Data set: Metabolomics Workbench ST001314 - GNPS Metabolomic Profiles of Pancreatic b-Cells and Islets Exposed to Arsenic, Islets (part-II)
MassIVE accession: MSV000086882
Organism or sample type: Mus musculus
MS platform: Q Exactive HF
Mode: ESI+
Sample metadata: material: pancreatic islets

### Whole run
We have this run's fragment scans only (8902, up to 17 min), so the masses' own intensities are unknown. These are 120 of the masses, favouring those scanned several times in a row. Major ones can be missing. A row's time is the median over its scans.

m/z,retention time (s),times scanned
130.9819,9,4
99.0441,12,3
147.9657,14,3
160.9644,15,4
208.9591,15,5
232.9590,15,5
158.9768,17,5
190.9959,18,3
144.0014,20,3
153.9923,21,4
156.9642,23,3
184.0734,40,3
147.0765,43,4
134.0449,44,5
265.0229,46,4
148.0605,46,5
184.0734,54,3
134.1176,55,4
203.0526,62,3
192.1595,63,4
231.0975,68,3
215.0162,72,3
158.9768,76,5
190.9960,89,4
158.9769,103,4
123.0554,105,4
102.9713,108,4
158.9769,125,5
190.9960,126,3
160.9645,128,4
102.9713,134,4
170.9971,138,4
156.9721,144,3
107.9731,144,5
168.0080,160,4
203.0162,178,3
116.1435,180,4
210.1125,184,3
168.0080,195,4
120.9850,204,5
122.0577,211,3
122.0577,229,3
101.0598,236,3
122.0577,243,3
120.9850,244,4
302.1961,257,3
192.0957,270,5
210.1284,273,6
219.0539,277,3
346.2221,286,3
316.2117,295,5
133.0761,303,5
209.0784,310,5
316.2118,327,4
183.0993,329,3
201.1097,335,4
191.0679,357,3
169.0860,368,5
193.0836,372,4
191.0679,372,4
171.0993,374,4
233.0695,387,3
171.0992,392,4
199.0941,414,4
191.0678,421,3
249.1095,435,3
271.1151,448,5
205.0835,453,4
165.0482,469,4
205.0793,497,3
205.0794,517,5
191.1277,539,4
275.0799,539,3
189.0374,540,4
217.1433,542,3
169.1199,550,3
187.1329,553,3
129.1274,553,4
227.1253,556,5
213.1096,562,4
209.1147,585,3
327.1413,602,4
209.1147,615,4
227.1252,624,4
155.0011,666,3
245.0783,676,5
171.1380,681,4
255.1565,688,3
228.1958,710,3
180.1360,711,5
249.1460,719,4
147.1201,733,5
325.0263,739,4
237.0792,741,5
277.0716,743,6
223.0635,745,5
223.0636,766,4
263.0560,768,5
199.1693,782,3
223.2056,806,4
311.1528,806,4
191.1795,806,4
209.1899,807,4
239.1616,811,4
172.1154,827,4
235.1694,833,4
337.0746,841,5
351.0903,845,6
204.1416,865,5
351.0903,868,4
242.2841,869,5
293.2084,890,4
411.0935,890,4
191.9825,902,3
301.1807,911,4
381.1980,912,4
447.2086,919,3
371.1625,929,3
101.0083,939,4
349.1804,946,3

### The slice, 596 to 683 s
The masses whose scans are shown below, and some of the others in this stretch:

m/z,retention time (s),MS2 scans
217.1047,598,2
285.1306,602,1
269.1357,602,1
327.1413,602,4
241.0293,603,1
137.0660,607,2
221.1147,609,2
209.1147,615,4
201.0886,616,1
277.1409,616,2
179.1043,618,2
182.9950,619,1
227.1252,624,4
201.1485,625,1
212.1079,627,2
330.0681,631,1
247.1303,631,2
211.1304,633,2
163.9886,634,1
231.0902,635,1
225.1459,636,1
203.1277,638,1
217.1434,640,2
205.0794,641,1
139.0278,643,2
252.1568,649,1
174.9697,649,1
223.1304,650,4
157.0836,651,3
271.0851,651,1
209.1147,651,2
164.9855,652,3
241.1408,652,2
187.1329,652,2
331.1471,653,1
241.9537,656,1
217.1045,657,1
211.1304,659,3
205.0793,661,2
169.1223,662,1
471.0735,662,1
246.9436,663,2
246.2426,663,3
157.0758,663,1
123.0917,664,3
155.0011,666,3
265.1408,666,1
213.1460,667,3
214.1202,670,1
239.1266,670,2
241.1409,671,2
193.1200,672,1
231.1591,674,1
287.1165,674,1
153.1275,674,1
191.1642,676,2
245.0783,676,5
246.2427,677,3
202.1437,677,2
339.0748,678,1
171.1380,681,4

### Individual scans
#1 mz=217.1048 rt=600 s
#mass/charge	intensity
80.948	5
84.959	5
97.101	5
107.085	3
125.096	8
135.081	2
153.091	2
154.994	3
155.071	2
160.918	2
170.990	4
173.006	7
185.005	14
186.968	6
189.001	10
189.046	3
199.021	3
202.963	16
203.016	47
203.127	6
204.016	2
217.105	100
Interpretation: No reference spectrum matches. No confident formula.

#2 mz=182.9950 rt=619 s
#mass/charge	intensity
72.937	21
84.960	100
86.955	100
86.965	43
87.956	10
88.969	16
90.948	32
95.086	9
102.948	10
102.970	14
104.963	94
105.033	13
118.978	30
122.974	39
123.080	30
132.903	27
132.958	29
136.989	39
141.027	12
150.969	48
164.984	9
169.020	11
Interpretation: Reads as inorganic or metal-containing ion. Confidence 0.80.

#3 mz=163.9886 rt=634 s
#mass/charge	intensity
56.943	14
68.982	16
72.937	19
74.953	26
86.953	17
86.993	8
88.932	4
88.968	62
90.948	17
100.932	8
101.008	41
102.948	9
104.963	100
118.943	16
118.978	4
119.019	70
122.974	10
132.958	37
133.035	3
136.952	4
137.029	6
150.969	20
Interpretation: Reads as inorganic or metal-containing ion. Confidence 0.80.

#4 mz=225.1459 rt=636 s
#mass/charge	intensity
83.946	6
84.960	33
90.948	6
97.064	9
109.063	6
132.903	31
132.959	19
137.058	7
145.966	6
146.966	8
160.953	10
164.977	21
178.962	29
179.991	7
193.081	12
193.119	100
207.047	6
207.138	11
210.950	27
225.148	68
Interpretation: Ion formula probably C11H22NaO3+.

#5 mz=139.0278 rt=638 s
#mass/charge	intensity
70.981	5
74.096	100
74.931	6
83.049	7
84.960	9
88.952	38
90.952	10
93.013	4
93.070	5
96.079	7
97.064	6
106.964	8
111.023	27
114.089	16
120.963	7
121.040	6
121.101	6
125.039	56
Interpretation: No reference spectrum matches. No confident formula.

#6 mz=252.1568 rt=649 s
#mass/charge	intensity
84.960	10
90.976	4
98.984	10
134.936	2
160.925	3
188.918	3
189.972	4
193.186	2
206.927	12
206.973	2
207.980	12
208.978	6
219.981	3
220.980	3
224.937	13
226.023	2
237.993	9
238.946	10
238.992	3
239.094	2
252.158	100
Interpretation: Ion formula probably C12H23NNaO3+. Another ion of the same compound would help confirm this.

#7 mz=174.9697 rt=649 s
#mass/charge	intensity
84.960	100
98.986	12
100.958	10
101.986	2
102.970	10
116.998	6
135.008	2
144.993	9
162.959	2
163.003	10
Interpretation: Reads as inorganic or metal-containing ion. Confidence 0.80.

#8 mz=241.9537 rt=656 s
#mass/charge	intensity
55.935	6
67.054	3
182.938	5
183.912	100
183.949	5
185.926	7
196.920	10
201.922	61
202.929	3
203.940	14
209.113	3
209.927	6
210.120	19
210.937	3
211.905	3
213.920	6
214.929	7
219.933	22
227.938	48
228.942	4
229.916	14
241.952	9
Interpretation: Reads as inorganic or metal-containing ion. Confidence 0.80.

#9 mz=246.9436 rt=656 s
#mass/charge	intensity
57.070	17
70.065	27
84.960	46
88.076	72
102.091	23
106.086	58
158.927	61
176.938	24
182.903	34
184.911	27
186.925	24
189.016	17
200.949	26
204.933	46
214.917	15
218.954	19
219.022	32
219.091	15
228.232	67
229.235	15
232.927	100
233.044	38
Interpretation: Reads as inorganic or metal-containing ion. A better scan would help confirm this. Confidence 0.78.

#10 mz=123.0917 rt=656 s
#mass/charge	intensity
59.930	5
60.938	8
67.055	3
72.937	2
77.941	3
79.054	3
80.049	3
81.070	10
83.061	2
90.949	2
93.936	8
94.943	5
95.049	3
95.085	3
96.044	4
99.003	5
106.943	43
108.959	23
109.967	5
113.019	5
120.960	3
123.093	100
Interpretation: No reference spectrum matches. No confident formula.

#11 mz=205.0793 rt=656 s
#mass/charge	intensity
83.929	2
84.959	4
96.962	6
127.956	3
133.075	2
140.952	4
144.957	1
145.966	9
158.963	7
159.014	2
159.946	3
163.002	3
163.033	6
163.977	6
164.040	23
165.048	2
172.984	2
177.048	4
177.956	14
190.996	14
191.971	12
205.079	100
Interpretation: Ion formula probably C11H13N2S+. This spectrum alone may not be enough to confirm it.

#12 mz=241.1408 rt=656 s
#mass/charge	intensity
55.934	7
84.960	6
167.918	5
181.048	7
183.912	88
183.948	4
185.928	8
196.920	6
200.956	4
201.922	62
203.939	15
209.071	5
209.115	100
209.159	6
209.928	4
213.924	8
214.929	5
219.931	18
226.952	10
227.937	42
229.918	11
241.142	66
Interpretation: Reads as inorganic or metal-containing ion. Confidence 0.80.

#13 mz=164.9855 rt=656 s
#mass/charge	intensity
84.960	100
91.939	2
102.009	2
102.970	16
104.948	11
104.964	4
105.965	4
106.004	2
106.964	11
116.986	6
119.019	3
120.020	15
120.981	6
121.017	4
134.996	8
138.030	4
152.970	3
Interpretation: Reads as inorganic or metal-containing ion. Confidence 0.80.

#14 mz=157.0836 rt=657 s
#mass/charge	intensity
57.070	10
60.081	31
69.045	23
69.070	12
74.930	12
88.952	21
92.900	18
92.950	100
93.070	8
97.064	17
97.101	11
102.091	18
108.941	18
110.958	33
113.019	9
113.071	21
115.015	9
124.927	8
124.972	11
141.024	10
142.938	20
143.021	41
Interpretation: Ion formula probably C6H14NaO3+. This spectrum alone may not be enough to confirm it.

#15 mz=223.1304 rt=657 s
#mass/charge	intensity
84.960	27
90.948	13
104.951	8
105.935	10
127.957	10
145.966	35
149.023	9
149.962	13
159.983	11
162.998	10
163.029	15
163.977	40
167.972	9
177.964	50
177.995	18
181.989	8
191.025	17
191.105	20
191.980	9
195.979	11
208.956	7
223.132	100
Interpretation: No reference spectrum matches. No confident formula. Losses from the precursor: CH4O to 191.105.

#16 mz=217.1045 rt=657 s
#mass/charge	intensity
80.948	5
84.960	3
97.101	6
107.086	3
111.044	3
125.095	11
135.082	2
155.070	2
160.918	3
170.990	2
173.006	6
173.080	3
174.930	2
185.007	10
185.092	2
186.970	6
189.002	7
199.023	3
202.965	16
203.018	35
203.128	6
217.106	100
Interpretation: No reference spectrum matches. No confident formula.

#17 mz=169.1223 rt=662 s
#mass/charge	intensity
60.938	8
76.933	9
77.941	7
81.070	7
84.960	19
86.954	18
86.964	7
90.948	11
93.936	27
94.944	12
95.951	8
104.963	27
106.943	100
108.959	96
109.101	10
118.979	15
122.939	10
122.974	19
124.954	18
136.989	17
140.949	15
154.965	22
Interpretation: C10H17O2+; most likely C10H16O2 as [M+H]+. No structure assigned. Much of the strong signal is not assigned to this ion.

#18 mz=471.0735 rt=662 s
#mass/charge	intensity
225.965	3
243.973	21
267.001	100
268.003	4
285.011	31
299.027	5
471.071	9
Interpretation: Reads as siloxane background ion. Confidence 0.95.

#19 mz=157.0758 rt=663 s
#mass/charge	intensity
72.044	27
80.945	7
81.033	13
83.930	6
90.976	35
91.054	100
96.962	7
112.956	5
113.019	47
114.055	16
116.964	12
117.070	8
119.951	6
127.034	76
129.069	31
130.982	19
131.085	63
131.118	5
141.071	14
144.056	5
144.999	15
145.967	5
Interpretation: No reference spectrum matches. No confident formula.

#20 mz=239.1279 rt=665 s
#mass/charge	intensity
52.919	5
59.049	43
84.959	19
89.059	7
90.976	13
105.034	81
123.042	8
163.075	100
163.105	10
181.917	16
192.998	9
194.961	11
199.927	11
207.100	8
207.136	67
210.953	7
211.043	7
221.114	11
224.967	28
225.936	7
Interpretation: C13H19O4+; most likely C13H18O4 as [M+H]+. No structure assigned. Confidence 0.70.
Assigned peaks: 59.049 C3H7O+ | 89.059 C4H9O2+ | 105.034 C7H5O+ | 163.075 C10H11O2+

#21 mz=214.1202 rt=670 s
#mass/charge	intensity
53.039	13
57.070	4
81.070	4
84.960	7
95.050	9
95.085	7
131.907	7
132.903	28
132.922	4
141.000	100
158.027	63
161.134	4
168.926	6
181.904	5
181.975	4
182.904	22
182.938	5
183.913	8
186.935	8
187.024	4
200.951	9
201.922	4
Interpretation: Composition C12H17NNaO+; not identified further. Another ion of the same compound would help confirm this. Much of the strong signal is not assigned to this ion.

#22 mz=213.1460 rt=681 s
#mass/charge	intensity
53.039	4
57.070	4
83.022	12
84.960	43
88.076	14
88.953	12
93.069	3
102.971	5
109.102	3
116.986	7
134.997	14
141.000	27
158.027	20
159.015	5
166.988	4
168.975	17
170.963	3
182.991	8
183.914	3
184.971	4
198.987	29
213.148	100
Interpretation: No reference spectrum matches. No confident formula.

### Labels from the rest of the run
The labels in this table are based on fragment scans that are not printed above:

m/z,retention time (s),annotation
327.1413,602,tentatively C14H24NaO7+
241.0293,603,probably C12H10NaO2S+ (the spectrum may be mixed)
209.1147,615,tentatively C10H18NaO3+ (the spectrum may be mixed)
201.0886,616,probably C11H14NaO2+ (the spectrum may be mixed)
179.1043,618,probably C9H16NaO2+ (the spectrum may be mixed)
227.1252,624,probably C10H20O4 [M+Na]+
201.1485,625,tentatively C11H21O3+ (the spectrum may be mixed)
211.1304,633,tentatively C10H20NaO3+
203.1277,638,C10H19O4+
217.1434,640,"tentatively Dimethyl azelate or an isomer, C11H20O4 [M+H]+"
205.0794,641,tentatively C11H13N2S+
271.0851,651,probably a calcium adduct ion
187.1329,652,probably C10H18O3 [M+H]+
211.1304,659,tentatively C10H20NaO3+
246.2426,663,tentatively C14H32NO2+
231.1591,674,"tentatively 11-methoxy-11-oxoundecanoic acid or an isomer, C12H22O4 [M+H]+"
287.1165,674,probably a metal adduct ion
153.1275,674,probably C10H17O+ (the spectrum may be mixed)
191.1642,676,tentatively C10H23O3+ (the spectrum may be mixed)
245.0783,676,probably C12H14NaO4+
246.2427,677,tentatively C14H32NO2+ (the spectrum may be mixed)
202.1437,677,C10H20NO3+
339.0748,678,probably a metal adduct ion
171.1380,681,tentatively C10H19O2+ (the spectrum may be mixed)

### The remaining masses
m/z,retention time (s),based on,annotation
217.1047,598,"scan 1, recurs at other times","unassigned (perhaps background, or a peak's tail)"
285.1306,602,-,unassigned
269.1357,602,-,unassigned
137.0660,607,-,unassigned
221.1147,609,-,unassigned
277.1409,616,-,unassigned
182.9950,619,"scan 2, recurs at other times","probably an inorganic or metal-containing ion (perhaps background, or a peak's tail)"
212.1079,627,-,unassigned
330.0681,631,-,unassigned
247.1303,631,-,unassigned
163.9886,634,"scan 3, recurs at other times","probably an inorganic or metal-containing ion (perhaps background, or a peak's tail)"
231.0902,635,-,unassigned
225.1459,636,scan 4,tentatively C11H22NaO3+
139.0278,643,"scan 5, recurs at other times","unassigned (perhaps background, or a peak's tail)"
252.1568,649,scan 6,tentatively C12H23NNaO3+
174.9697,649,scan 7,probably an inorganic or metal-containing ion
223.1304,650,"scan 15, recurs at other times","unassigned (perhaps background, or a peak's tail)"
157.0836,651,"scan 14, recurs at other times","tentatively C6H14NaO3+ (perhaps background, or a peak's tail)"
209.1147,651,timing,probably [M+Na]+ of the molecule that gives 187.1329 (C10H18O3)
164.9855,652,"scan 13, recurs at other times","probably an inorganic or metal-containing ion (perhaps background, or a peak's tail)"
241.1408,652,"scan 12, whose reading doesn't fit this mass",unassigned
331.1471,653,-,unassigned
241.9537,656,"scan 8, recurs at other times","probably an inorganic or metal-containing ion (perhaps background, or a peak's tail)"
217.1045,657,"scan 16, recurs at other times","unassigned (perhaps background, or a peak's tail)"
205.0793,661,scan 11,tentatively C11H13N2S+
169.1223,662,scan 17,probably C10H16O2 [M+H]+ (the spectrum may be mixed)
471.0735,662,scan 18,probably a siloxane background ion
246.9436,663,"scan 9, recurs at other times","probably an inorganic or metal-containing ion (perhaps background, or a peak's tail)"
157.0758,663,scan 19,unassigned
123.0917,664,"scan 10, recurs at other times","unassigned (perhaps background, or a peak's tail)"
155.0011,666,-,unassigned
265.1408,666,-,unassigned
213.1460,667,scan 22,unassigned
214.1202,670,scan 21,probably C12H17NNaO+ (the spectrum may be mixed)
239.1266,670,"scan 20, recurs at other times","probably C13H18O4 [M+H]+ (perhaps background, or a peak's tail)"
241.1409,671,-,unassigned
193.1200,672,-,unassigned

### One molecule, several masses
- At 652 s, 2 masses probably come from one molecule, C10H18O3: 187.1329 [M+H]+ and 209.1147 [M+Na]+.